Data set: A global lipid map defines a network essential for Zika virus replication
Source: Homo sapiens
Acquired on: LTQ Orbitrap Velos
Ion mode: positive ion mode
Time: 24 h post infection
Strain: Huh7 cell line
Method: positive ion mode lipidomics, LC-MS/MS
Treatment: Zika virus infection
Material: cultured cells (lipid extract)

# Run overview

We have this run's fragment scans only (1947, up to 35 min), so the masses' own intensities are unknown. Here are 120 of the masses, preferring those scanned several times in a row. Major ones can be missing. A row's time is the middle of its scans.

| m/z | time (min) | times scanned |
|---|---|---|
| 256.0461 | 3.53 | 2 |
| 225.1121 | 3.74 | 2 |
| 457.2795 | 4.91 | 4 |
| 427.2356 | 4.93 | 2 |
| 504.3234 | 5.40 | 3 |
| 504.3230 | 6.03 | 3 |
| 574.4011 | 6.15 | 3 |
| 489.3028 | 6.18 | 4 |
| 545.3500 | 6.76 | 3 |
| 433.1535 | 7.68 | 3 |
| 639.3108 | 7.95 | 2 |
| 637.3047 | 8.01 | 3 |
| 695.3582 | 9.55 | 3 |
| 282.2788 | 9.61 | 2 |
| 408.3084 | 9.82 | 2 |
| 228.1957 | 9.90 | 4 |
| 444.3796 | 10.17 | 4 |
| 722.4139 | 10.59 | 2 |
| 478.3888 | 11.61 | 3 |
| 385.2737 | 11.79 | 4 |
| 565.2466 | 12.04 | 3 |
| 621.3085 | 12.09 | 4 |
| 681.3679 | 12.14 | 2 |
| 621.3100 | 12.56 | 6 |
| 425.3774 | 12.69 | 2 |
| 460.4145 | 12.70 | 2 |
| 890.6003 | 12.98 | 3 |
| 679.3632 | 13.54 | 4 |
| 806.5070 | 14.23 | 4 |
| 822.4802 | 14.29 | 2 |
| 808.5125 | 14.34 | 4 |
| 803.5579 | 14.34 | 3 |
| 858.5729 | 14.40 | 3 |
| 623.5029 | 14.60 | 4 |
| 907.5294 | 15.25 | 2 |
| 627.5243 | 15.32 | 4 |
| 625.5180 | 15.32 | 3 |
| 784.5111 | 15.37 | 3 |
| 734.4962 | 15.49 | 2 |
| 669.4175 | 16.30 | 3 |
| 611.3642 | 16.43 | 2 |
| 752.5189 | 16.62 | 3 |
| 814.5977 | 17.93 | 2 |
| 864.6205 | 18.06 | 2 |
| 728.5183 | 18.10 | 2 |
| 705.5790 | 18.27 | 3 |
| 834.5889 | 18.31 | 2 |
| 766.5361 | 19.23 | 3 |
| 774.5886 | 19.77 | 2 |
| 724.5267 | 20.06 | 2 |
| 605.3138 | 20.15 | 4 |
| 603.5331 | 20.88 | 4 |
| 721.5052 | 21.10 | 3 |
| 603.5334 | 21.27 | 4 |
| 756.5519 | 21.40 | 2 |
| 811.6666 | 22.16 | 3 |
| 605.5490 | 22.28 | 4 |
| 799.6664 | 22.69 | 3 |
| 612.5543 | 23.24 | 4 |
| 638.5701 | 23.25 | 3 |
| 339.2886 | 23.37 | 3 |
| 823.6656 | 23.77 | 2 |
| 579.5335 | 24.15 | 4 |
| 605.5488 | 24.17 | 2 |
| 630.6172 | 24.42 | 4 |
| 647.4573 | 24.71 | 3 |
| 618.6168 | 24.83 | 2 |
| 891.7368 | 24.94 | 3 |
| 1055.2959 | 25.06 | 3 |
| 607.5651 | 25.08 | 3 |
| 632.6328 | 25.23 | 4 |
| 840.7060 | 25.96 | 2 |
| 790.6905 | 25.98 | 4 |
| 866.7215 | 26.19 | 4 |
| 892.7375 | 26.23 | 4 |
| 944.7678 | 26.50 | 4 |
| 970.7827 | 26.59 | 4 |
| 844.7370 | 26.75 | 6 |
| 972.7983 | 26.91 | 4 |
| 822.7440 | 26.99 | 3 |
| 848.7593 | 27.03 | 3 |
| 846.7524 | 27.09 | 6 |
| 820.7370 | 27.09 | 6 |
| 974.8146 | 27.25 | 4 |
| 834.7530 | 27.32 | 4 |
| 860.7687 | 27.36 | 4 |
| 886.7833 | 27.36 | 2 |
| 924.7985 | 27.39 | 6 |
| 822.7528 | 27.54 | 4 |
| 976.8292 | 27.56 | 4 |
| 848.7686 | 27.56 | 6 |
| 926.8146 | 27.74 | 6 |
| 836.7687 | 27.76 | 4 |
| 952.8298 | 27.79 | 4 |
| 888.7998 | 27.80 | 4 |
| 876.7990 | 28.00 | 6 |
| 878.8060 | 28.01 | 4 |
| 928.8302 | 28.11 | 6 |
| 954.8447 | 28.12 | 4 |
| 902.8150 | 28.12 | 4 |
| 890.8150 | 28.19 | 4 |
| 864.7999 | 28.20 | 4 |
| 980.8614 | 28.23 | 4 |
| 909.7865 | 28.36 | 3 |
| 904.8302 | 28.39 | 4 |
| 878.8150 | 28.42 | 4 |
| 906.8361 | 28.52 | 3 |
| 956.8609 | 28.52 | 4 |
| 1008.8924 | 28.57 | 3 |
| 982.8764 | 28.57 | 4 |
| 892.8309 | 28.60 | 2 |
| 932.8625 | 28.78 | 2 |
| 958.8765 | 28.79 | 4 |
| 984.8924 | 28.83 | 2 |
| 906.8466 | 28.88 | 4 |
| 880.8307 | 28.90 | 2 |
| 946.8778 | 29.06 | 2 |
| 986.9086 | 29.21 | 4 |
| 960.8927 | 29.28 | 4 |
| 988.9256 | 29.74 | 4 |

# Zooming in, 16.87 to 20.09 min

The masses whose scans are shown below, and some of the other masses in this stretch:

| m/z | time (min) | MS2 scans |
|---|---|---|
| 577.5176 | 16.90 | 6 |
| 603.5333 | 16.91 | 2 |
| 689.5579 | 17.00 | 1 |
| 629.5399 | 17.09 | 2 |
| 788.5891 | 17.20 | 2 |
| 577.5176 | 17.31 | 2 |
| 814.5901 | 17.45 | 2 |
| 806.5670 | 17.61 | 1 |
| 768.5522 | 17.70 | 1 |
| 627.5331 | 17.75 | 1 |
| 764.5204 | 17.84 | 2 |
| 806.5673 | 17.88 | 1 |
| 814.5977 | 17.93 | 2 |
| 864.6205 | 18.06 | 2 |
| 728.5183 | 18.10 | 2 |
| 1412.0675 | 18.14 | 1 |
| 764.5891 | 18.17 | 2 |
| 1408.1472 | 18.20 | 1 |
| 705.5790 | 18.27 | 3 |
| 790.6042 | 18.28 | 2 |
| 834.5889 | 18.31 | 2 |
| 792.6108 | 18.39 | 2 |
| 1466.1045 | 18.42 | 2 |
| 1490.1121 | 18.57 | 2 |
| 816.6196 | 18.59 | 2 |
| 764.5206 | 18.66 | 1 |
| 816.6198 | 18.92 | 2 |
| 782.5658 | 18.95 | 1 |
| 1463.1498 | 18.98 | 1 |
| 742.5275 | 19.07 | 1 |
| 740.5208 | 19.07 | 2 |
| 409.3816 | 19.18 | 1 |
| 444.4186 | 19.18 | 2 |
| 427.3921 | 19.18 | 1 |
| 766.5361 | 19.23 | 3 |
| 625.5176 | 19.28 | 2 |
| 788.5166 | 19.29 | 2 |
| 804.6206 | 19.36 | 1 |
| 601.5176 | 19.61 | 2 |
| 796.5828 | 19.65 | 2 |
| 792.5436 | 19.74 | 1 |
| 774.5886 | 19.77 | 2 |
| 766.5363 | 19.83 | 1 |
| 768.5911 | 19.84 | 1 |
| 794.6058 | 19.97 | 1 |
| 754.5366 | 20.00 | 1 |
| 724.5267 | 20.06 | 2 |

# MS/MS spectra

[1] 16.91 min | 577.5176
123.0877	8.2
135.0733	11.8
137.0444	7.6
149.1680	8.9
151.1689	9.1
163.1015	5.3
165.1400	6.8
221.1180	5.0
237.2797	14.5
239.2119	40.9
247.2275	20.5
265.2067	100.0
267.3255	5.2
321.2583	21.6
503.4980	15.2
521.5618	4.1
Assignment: Ion formula C37H69O4+; adduct and structure open. A better scan would help confirm this.

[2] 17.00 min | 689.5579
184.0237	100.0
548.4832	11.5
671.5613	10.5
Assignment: Ion formula probably C38H78N2O6P+. A better scan would help confirm this.

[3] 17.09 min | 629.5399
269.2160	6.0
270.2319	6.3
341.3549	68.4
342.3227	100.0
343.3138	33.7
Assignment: Ion formula probably C41H71O4+. The selected precursor is its M+2 isotope peak.

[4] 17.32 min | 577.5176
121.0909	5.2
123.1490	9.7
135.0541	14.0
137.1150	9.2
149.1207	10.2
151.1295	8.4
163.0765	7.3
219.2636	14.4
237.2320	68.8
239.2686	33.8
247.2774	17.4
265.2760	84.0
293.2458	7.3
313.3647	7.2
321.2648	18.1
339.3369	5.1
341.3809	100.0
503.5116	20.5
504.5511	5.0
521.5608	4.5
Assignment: Ion formula probably C37H69O4+. A better scan would help confirm this.

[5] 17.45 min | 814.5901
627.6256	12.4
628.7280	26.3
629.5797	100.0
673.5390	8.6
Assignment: Ion formula probably C45H85NO9P+. A better scan would help confirm this.
Fragment ions:
  673.5390 C42H73O6+

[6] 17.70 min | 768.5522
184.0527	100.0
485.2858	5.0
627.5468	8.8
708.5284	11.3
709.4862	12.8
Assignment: Ion formula probably C43H79NO8P+.
Fragment ions:
  627.5468 C38H76O4P+

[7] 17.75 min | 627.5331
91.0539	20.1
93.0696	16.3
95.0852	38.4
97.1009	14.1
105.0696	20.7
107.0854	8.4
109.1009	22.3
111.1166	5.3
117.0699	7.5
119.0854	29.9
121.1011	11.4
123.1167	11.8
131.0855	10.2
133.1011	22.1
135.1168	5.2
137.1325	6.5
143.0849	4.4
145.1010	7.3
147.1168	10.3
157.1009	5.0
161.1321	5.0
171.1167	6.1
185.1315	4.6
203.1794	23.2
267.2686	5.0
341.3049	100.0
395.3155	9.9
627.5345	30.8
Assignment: Ion formula probably C41H71O4+.
Fragment ions:
  627.5345 precursor
  395.3155 C24H43O4+
  341.3049 C21H41O3+
  267.2686 C18H35O+
  203.1794 C15H23+
  185.1315 C14H17+
  171.1167 C13H15+
  161.1321 C12H17+
  157.1009 C12H13+
  147.1168 C11H15+
  145.1010 C11H13+
  143.0849 C11H11+
  137.1325 C10H17+
  135.1168 C10H15+
  133.1011 C10H13+
  131.0855 C10H11+
  123.1167 C9H15+
  121.1011 C9H13+
  119.0854 C9H11+
  117.0699 C9H9+
  111.1166 C8H15+
  109.1009 C8H13+
  107.0854 C8H11+
  105.0696 C8H9+
  97.1009 C7H13+
  95.0852 C7H11+
  93.0696 C7H9+
  91.0539 C7H7+

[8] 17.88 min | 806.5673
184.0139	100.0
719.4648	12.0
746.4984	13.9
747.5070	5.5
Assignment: Ion formula C46H81NO8P+; adduct and structure open. Likely class: Glycerophospholipids. A better scan would help confirm this.
Fragment ions:
  719.4648 C41H68O8P+

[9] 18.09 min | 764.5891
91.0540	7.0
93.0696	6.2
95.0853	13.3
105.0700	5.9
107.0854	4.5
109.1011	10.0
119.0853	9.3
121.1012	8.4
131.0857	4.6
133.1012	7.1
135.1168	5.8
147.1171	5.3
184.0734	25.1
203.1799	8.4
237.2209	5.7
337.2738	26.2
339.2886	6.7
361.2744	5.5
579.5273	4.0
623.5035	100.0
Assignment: Fragments with one fitting formula: 147.1171 C11H15+, 135.1168 C10H15+, 133.1012 C10H13+, 121.1012 C9H13+, 119.0853 C9H11+, 109.1011 C8H13+, 105.0700 C8H9+, 95.0853 C7H11+, 93.0696 C7H9+, 91.0540 C7H7+.

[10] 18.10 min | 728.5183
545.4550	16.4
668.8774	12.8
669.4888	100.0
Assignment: Ion formula C38H76NNaO8P+; adduct and structure open. A better scan would help confirm this.

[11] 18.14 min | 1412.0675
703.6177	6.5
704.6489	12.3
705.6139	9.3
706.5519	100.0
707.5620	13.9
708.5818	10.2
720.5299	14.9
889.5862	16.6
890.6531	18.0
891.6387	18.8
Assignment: Ion formula probably C76H153N2O16P2+. Another ion of the same compound would help confirm this. Much of the strong signal is not assigned to this ion.

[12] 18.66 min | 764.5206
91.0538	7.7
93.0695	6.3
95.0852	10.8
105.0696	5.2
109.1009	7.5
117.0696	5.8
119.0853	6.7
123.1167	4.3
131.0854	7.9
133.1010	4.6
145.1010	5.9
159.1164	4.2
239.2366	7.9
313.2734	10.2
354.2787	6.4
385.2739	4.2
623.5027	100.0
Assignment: Fragments are those of a phosphatidylethanolamine. Mass fits PE 38:6, C43H74NO8P, as [M+H]+.
Fragment ions:
  623.5027 C41H67O4+
  385.2739 C25H37O3+
  354.2787 C24H36NO+
  313.2734 C19H37O3+
  239.2366 C16H31O+
  159.1164 C12H15+
  145.1010 C11H13+
  133.1010 C10H13+
  131.0854 C10H11+
  123.1167 C9H15+
  119.0853 C9H11+
  117.0696 C9H9+
  109.1009 C8H13+
  105.0696 C8H9+
  95.0852 C7H11+
  93.0695 C7H9+
  91.0538 C7H7+

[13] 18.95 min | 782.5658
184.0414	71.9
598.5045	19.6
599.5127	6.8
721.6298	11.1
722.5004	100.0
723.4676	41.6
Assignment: Ion formula probably C44H81NO8P+. A better scan would help confirm this. Much of the strong signal is not assigned to this ion.

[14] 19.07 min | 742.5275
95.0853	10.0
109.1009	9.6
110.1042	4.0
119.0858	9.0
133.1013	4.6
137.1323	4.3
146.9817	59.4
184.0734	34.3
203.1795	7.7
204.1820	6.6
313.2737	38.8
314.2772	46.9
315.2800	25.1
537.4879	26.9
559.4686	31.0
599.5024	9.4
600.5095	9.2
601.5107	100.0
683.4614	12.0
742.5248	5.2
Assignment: Ion formula probably C41H75NO8P+. The selected precursor is its M+2 isotope peak.

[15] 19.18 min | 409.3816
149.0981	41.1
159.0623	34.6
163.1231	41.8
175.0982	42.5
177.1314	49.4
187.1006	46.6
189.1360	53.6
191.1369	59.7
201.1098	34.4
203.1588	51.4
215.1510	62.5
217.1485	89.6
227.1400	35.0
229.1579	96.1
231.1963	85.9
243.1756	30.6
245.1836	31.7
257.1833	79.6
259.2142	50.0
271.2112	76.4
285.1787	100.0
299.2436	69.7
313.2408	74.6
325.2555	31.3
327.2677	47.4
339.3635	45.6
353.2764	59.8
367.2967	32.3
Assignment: Ion formula probably C30H49+. A better scan would help confirm this. Much of the strong signal is not assigned to this ion.

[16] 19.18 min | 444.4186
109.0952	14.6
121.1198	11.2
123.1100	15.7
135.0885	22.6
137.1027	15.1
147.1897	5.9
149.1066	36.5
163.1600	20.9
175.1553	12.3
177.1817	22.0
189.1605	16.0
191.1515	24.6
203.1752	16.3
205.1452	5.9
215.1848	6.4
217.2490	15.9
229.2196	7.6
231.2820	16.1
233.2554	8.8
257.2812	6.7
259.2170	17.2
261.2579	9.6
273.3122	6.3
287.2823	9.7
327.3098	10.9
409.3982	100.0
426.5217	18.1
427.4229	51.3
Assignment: Ion formula probably C30H54NO+. A better scan would help confirm this. Much of the strong signal is not assigned to this ion.

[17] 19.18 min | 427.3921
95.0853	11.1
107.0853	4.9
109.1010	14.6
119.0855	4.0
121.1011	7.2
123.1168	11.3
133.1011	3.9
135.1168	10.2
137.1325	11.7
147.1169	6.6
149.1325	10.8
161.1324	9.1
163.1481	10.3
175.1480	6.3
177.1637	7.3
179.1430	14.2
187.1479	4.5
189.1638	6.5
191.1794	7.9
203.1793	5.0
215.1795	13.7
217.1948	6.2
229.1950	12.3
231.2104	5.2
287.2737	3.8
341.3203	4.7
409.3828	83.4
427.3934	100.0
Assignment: Likely formula C30H50O ([M+H]+, ion C30H51O+). Likely class: Prenol lipids.
Possible structures for C30H50O [M+H]+ (probability):
  obtusifoliol, C=C(CCC(C)C1CCC2(C)C3=C(CCC12C)C1(C)CCC(O)C(C)C1CC3)C(C)C (12%)
  cycloartenol, CC(C)=CCCC(C)C1CCC2(C)C3CCC4C(C)(C)C(O)CCC45CC35CCC12C (7%)
  lanosterol, CC(C)=CCCC(C)C1CCC2(C)C3=C(CCC12C)C1(C)CCC(O)C(C)(C)C1CC3 (6%)
  Citrostadienol, CC=C(CCC(C)C1CCC2C3=CCC4C(C)C(O)CCC4(C)C3CCC21C)C(C)C (6%)
  C=C(CCC=C(C)CCC=C(C)C)C1CCC2C1(C)CCC1C(C)(C)C(O)CCC12C (4%)
  something else (65%)
Fragment ions:
  427.3934 precursor
  409.3828 C30H49+
  341.3203 C25H41+
  287.2737 C21H35+
  231.2104 C17H27+
  229.1950 C17H25+
  217.1948 C16H25+
  215.1795 C16H23+
  203.1793 C15H23+
  191.1794 C14H23+
  189.1638 C14H21+
  187.1479 C14H19+
  179.1430 C12H19O+
  177.1637 C13H21+
  175.1480 C13H19+
  163.1481 C12H19+
  161.1324 C12H17+
  149.1325 C11H17+
  147.1169 C11H15+
  137.1325 C10H17+
  135.1168 C10H15+
  133.1011 C10H13+
  123.1168 C9H15+
  121.1011 C9H13+
  119.0855 C9H11+
  109.1010 C8H13+
  107.0853 C8H11+
  95.0853 C7H11+

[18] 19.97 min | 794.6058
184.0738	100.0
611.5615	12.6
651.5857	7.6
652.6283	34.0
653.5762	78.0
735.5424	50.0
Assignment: Level 3: PC O-38:5 | C46H84NO7P | [M+H]+.
Fragment ions:
  184.0738 C5H15NO4P+

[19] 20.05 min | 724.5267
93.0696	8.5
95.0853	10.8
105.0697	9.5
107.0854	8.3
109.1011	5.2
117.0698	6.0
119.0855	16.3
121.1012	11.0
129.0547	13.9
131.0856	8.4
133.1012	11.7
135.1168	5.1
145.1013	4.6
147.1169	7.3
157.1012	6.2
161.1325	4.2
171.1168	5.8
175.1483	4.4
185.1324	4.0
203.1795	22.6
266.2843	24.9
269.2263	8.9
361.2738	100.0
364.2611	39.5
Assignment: Ion formula C41H75NO7P+; adduct and structure open. Likely class: Glycerophospholipids.
Fragment ions:
  364.2611 C18H39NO4P+
  361.2738 C23H37O3+
  269.2263 C20H29+
  266.2843 C18H36N+
  203.1795 C15H23+
  185.1324 C14H17+
  175.1483 C13H19+
  171.1168 C13H15+
  161.1325 C12H17+
  157.1012 C12H13+
  147.1169 C11H15+
  145.1013 C11H13+
  135.1168 C10H15+
  133.1012 C10H13+
  131.0856 C10H11+
  129.0547 C6H9O3+
  121.1012 C9H13+
  119.0855 C9H11+
  117.0698 C9H9+
  109.1011 C8H13+
  107.0854 C8H11+
  105.0697 C8H9+
  95.0853 C7H11+
  93.0696 C7H9+

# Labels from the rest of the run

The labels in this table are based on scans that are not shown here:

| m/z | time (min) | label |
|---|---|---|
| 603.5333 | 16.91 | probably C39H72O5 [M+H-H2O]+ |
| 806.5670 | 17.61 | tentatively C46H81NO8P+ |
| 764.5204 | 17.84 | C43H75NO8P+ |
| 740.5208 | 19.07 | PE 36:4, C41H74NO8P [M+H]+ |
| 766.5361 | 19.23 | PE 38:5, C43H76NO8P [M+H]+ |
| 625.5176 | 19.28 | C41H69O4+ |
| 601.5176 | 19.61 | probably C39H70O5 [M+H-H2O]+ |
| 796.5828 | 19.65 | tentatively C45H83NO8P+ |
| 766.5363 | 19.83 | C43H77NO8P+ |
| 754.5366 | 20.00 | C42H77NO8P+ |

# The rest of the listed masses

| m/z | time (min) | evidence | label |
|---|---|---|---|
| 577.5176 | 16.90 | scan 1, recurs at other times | probably C37H69O4+ (perhaps background, or a peak's tail) |
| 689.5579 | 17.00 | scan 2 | tentatively C38H78N2O6P+ |
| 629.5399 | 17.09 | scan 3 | perhaps an isotope peak of C41H71O4+ |
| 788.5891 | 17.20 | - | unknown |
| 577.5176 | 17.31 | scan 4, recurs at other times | tentatively C37H69O4+ (perhaps background, or a peak's tail) |
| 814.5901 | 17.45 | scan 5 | tentatively C45H85NO9P+ |
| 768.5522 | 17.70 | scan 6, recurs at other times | tentatively C43H79NO8P+ (perhaps background, or a peak's tail) |
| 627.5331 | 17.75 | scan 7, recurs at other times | tentatively C41H71O4+ (perhaps background, or a peak's tail) |
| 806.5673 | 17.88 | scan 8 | probably C46H81NO8P+ |
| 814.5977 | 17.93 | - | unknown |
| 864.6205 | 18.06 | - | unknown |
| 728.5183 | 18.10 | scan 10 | probably C38H76NNaO8P+ |
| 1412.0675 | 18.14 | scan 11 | tentatively C76H153N2O16P2+ (the spectrum may be mixed) |
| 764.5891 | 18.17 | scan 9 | unknown |
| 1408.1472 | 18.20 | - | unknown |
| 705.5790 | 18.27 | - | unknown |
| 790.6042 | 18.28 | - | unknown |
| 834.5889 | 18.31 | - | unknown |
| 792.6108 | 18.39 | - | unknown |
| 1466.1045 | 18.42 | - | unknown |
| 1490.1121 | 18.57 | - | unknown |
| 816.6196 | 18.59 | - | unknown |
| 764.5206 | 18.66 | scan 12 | PE 38:6, C43H74NO8P [M+H]+ |
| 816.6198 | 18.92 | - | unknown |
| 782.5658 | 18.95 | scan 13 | tentatively C44H81NO8P+ (the spectrum may be mixed) |
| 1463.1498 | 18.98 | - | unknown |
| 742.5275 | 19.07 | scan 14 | perhaps an isotope peak of C41H75NO8P+ |
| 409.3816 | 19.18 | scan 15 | tentatively C30H49+ (the spectrum may be mixed) |
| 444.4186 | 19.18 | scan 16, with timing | probably [M+NH4]+ of the molecule that gives 427.3921 (C30H50O) |
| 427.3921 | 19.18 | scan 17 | probably C30H50O [M+H]+ |
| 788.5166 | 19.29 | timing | probably [M+Na]+ of the molecule that gives 766.5361 (PE 38:5) |
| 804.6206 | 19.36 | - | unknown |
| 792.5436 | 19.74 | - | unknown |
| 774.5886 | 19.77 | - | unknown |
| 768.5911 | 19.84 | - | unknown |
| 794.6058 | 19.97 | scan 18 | PC O-38:5, C46H84NO7P [M+H]+ |
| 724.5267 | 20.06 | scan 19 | C41H75NO7P+ |

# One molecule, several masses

- At 19.18 min, 2 masses probably come from one molecule, C30H50O: 427.3921 [M+H]+ and 444.4186 [M+NH4]+.
- At 19.23 min, 2 masses probably come from one molecule, PE 38:5 (C43H76NO8P): 766.5361 [M+H]+ and 788.5166 [M+Na]+.